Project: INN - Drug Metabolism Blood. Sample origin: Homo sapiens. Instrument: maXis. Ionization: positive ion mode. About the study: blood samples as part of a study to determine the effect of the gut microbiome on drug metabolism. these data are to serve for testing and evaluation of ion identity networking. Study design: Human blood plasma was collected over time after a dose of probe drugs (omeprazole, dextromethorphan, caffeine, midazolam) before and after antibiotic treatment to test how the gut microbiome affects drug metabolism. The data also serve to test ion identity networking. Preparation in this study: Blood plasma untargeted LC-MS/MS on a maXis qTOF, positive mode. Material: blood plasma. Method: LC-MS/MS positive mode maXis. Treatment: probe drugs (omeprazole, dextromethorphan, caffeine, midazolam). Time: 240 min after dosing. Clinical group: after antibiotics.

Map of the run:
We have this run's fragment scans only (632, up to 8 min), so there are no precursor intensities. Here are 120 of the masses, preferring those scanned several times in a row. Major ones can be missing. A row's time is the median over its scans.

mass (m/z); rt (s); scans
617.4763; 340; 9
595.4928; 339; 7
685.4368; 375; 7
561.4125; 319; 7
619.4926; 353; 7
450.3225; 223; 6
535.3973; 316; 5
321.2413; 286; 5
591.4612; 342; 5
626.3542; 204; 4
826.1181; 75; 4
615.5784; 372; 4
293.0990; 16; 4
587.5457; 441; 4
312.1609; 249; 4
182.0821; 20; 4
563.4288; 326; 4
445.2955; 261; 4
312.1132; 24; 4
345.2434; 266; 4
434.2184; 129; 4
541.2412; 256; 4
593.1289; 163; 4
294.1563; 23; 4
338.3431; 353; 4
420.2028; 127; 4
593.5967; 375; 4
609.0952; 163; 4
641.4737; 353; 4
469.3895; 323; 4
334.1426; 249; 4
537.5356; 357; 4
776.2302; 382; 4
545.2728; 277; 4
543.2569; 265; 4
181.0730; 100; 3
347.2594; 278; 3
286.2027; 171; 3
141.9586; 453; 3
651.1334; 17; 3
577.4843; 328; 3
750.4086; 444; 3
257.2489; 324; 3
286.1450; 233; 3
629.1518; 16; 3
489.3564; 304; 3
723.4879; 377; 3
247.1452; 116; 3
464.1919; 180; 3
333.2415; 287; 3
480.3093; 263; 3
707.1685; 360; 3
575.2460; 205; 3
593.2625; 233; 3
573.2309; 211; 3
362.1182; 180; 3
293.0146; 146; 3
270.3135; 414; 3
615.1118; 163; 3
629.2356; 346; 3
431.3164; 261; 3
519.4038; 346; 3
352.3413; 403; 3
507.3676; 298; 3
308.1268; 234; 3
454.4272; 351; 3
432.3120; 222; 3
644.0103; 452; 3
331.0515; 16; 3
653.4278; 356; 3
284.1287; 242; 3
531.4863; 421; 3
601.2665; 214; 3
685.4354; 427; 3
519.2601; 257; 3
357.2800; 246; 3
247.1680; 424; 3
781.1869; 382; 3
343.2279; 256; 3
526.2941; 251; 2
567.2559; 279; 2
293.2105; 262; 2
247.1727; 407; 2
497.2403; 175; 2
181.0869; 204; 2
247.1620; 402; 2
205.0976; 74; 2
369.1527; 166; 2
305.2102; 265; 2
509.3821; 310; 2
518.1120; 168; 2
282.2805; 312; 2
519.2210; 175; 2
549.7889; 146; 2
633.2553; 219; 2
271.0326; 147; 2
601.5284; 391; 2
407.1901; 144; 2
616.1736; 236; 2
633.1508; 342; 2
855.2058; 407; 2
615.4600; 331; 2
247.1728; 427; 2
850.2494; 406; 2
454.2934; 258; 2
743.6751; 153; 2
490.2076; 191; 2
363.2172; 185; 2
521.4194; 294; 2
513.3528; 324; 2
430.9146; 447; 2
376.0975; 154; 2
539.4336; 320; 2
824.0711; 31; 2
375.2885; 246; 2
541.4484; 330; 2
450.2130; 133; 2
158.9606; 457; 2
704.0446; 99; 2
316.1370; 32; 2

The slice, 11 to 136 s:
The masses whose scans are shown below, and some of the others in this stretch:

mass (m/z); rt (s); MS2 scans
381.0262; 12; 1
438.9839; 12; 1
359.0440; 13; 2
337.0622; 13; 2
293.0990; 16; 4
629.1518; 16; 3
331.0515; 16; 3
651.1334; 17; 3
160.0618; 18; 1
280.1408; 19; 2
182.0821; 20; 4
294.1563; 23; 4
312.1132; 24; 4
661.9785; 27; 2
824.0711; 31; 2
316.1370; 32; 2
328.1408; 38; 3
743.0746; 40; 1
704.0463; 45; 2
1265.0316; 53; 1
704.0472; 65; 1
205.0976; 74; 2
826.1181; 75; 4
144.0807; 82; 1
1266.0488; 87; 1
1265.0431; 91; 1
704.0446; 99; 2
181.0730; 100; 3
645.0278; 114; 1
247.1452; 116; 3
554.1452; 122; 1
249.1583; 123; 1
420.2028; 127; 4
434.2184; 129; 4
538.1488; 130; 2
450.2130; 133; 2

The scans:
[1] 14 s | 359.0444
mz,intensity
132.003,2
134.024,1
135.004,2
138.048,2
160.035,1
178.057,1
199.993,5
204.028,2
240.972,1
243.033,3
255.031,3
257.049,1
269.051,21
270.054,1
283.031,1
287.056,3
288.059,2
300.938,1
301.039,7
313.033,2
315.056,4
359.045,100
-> Precursor loses CO2 to 315.056. Formula candidates: C15H11N4O5S+ 0.13. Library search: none.

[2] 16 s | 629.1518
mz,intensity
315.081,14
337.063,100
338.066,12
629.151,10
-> Formula candidates: C30H29O15+ 0.34. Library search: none.

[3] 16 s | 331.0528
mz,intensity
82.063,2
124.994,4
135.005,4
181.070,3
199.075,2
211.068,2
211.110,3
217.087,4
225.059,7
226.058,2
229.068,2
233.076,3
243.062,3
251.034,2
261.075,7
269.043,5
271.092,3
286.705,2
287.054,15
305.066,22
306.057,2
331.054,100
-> Tentative composition C10H16KN2O8+. This ion alone may not settle the call.

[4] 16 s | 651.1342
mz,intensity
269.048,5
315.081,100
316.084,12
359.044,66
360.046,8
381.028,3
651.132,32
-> Formula candidates: C30H28NaO15+ 0.08. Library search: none.

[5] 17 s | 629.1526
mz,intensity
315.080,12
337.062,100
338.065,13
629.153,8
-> Formula candidates: C30H29O15+ 0.25. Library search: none.

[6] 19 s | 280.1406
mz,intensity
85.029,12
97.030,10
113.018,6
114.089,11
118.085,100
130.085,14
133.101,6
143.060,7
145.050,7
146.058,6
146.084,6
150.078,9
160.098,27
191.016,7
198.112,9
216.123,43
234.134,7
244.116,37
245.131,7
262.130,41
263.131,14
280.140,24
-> Ion C11H22NO7+, likely [M+H]+ of C11H21NO7; structure open.
Structure candidates for C11H21NO7 [M+H]+, most likely first:
  CC(C)C(NC(C=O)C(O)C(O)C(O)CO)C(=O)O (0.18)
  CC(C)C(NC1OC(CO)C(O)C(O)C1O)C(=O)O (0.17)
  N-(1-deoxy-fructopyranos-1-yl)-valine betaine, CC(C)C(NCC1(O)OCC(O)C(O)C1O)C(=O)O (0.04)
  N-(1-Deoxy-1-fructosyl)valine, CC(C)C(NCC1(O)OC(CO)C(O)C1O)C(=O)O (0.03)
  not listed (0.58)
Annotated peaks:
  85.029 C4H5O2+
  97.030 C5H5O2+
  118.085 C5H12NO2+
  130.085 C6H12NO2+
  133.101 C10H13+
  145.050 C6H9O4+
  160.098 C7H14NO3+
  198.112 C10H16NO3+
  216.123 C10H18NO4+
  234.134 C10H20NO5+
  244.116 C11H18NO5+
  262.130 C11H20NO6+
  280.140 C11H22NO7+ (precursor)

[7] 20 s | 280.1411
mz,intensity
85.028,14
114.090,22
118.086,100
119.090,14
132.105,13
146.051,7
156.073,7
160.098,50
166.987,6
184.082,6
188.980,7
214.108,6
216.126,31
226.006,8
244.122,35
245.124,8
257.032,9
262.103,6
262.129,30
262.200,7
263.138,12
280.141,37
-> Ion C11H22NO7+, likely [M+H]+ of C11H21NO7; structure open. Likely class: Carboxylic acids and derivatives. A better scan would help confirm this.
Structure candidates for C11H21NO7 [M+H]+, most likely first:
  N-(1-Deoxy-1-fructosyl)valine, CC(C)C(NCC1(O)OC(CO)C(O)C1O)C(=O)O (0.06)
  CC(C)C(NC(C=O)C(O)C(O)C(O)CO)C(=O)O (0.05)
  N-(1-deoxy-fructopyranos-1-yl)-valine betaine, CC(C)C(NCC1(O)OCC(O)C(O)C1O)C(=O)O (0.04)
  not listed (0.85)
Annotated peaks:
  85.028 C4H5O2+
  114.090 C6H12NO+
  118.086 C5H12NO2+
  160.098 C7H14NO3+
  184.082 C5H14NO6+
  214.108 C10H16NO4+
  262.129 C11H20NO6+
  280.141 C11H22NO7+ (precursor)

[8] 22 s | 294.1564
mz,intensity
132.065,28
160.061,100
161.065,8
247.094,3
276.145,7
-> Ion C12H24NO7+, likely [M+H]+ of C12H23NO7; structure open.
Annotated peaks:
  132.065 C5H10NO3+
  160.061 C6H10NO4+
  276.145 C12H22NO6+

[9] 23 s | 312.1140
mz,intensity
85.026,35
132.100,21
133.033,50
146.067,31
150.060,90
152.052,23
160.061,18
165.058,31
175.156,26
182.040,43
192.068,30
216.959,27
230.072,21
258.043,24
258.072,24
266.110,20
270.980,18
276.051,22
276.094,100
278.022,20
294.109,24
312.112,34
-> Precursor loses 2 H2O to 276.094, CH2O2 to 266.110, C6H10O5 to 150.060. No formula scored well. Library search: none.

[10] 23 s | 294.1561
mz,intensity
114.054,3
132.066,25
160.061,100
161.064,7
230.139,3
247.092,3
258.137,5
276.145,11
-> Ion C12H24NO7+, likely [M+H]+ of C12H23NO7; structure open. Likely class: Carboxylic acids and derivatives.
Annotated peaks:
  132.066 C5H10NO3+
  160.061 C6H10NO4+
  276.145 C12H22NO6+

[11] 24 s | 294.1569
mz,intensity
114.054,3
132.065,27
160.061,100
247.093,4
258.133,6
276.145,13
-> Ion C12H24NO7+, likely [M+H]+ of C12H23NO7; structure open. Likely class: Carboxylic acids and derivatives.
Annotated peaks:
  132.065 C5H10NO3+
  160.061 C6H10NO4+
  258.133 C12H20NO5+
  276.145 C12H22NO6+

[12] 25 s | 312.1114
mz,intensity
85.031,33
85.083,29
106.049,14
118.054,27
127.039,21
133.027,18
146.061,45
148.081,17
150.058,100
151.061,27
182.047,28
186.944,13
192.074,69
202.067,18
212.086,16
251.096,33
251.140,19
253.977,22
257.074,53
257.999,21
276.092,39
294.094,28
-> Precursor loses 2 H2O to 276.092, C6H10O5 to 150.058. Small ions: 106.049 C3H8NO3+. No formula scored well. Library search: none.

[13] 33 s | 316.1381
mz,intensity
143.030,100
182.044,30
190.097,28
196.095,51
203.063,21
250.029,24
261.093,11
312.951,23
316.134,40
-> Ion C12H23NNaO7+, likely [M+Na]+ of C12H23NO7; structure open. A better scan would help confirm this.
Structure candidates for C12H23NO7 [M+Na]+, most likely first:
  CCC(C)C(NC(C=O)C(O)C(O)C(O)CO)C(=O)O (in silico) (0.11)
  CC(C)CC(NC(C=O)C(O)C(O)C(O)CO)C(=O)O (0.11)
  not listed (0.78)
Annotated peaks:
  143.030 C4H8NaO4+
  182.044 C6H9NNaO4+
  261.093 C9H18NaO7+
  316.134 C12H23NNaO7+ (precursor)

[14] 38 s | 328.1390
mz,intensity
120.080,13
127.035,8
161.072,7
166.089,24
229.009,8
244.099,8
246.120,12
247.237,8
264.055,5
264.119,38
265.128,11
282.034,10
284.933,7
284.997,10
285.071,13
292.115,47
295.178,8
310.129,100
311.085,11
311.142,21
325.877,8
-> Ion C15H22NO7+, likely [M+H]+ of C15H21NO7; structure open. A better scan would help confirm this.
Annotated peaks:
  120.080 C8H10N+
  244.099 C14H14NO3+
  292.115 C15H18NO5+
  310.129 C15H20NO6+

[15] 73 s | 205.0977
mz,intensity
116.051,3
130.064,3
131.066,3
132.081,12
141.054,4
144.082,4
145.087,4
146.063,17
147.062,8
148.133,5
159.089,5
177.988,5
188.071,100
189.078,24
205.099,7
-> [M+H]+ of C11H12N2O2, probably Tryptophan, NC(Cc1c[nH]c2ccccc12)C(=O)O. Likely class: Indoles and derivatives.
Structure candidates for C11H12N2O2 [M+H]+, most likely first:
  Tryptophan, NC(Cc1c[nH]c2ccccc12)C(=O)O (0.82)
  not listed (0.18)
Annotated peaks:
  132.081 C9H10N+
  144.082 C10H10N+
  188.071 C11H10NO2+
  205.099 C11H13N2O2+ (precursor)

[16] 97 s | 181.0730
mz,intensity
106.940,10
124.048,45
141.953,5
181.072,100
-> Tentative composition C7H9N4O2+.

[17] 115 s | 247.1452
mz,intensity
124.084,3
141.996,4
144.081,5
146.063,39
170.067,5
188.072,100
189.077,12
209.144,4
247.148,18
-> The ion is C14H19N2O2+. A better scan would help confirm this.
Annotated peaks:
  144.081 C10H10N+
  188.072 C11H10NO2+

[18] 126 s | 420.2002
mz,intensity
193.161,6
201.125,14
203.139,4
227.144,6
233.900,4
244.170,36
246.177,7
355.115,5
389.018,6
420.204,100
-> [M+H]+ of C22H29NO7; a weak lead is O=C(O)C1OC(Oc2ccc3c(c2)C24CCCCC2C(C3)NCC4)C(O)C(O)C1O or something close to it.

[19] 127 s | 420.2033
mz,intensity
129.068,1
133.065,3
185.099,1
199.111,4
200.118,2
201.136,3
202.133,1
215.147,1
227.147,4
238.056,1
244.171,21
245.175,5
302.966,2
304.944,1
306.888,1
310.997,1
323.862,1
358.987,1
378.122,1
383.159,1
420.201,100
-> [M+H]+ of C22H29NO7; a weak lead is O=C(O)C1OC(Oc2ccc3c(c2)C24CCCCC2C(C3)NCC4)C(O)C(O)C1O or something close to it.
Annotated peaks:
  129.068 C10H9+
  133.065 C9H9O+
  199.111 C14H15O+
  244.171 C16H22NO+
  420.201 C22H30NO7+ (precursor)

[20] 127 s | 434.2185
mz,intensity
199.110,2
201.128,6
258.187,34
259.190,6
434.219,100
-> [M+H]+ of C23H31NO7; a weak lead is dextrorphan O-glucuronide, CN1CCC23CCCCC2C1Cc1ccc(OC2OC(C(=O)O)C(O)C(O)C2O)cc13 or something close to it. Likely class: Morphinans.
Annotated peaks:
  199.110 C14H15O+
  201.128 C14H17O+
  258.187 C17H24NO+
  434.219 C23H32NO7+ (precursor)

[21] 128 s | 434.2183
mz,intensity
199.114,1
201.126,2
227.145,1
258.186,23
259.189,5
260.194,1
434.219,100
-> [M+H]+ of C23H31NO7; a weak lead is dextrorphan O-glucuronide, CN1CCC23CCCCC2C1Cc1ccc(OC2OC(C(=O)O)C(O)C(O)C2O)cc13 or something close to it. Likely class: Morphinans.
Annotated peaks:
  201.126 C14H17O+
  258.186 C17H24NO+
  434.219 C23H32NO7+ (precursor)

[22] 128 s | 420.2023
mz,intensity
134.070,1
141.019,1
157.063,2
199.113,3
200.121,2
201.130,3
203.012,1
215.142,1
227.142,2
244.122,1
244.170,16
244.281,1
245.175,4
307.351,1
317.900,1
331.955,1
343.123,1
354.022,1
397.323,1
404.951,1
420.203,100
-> [M+H]+ of C22H29NO7; a weak lead is O=C(O)C1OC(Oc2ccc3c(c2)C24CCCCC2C(C3)NCC4)C(O)C(O)C1O or something close to it. Likely class: Morphinans.
Annotated peaks:
  141.019 C6H5O4+
  157.063 C11H9O+
  199.113 C14H15O+
  215.142 C15H19O+
  227.142 C16H19O+
  244.170 C16H22NO+
  420.203 C22H30NO7+ (precursor)

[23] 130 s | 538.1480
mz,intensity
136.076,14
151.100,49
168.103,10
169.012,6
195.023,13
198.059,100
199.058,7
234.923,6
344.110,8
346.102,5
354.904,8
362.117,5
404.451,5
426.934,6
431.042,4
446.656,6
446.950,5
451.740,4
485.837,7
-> Tentative composition C23H28N3O10S+.
Annotated peaks:
  136.076 C8H10NO+
  168.103 C9H14NO2+
  362.117 C17H20N3O4S+
  431.042 C20H15O9S+

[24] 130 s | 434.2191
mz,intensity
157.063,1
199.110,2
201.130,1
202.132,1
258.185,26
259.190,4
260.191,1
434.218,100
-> [M+H]+ of C23H31NO7; a weak lead is dextrorphan O-glucuronide, CN1CCC23CCCCC2C1Cc1ccc(OC2OC(C(=O)O)C(O)C(O)C2O)cc13 or something close to it. Likely class: Morphinans.
Annotated peaks:
  199.110 C14H15O+
  258.185 C17H24NO+
  434.218 C23H32NO7+ (precursor)

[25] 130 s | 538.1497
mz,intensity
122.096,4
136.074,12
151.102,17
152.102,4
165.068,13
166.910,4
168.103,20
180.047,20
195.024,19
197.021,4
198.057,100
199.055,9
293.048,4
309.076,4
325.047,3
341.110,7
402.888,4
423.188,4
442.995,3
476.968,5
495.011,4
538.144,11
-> Tentative composition C23H28N3O10S+.
Annotated peaks:
  122.096 C8H12N+
  136.074 C8H10NO+
  168.103 C9H14NO2+
  180.047 C9H10NOS+
  538.144 C23H28N3O10S+ (precursor)

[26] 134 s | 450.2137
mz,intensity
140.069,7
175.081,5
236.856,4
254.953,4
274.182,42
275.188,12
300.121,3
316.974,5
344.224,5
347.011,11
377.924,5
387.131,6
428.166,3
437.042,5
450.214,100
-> Ion C23H32NO8+, likely [M+H]+ of C23H31NO8; structure open. A better scan would help confirm this.
Structure candidates for C23H31NO8 [M+H]+, most likely first:
  C[N+]1([O-])CCC23CCCCC2C1Cc1ccc(OC2OC(C(=O)O)C(O)C(O)C2O)cc13 (in silico) (0.08)
  CN1CCC23CCCCC2C1C(O)c1ccc(OC2OC(C(=O)O)C(O)C(O)C2O)cc13 (0.08)
  not listed (0.84)
Annotated peaks:
  140.069 C7H10NO2+
  274.182 C17H24NO2+
  300.121 C17H18NO4+
  344.224 C21H30NO3+
  450.214 C23H32NO8+ (precursor)

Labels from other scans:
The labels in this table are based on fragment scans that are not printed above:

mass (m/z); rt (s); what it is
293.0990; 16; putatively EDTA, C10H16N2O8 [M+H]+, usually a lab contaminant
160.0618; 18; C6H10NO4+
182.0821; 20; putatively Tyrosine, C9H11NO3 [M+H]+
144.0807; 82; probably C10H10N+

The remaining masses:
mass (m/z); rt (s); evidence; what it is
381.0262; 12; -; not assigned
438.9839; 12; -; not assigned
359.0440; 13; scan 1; not assigned
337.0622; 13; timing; probably [M+2Na-H]+ of the molecule that gives 293.0990 (putatively EDTA), usually a lab contaminant
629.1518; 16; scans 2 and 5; not assigned
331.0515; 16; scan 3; tentatively C10H16KN2O8+
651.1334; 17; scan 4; not assigned
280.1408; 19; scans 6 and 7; probably C11H21NO7 [M+H]+
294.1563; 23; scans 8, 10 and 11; probably C12H23NO7 [M+H]+
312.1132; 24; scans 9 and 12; not assigned
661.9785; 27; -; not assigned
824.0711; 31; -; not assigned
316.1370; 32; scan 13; probably C12H23NO7 [M+Na]+
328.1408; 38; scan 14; probably C15H21NO7 [M+H]+
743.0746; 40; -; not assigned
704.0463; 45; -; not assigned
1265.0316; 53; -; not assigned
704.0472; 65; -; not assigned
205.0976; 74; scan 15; likely Tryptophan, C11H12N2O2 [M+H]+
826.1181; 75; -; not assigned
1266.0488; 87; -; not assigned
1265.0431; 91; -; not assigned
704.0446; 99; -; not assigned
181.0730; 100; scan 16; tentatively C7H9N4O2+
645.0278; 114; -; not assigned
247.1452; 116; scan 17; probably C14H19N2O2+
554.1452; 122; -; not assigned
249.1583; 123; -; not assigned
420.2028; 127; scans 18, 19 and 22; tentatively O=C(O)C1OC(Oc2ccc3c(c2)C24CCCCC2C(C3)NCC4)C(O)C(O)C1O or an isomer, C22H29NO7 [M+H]+
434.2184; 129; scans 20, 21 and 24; tentatively dextrorphan O-glucuronide or an isomer, C23H31NO7 [M+H]+
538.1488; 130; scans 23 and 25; tentatively C23H28N3O10S+
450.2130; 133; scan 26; probably C23H31NO8 [M+H]+

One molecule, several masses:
- At 16 s, 2 masses probably come from one molecule, putatively EDTA (C10H16N2O8), usually a lab contaminant: 293.0990 [M+H]+ and 337.0622 [M+2Na-H]+.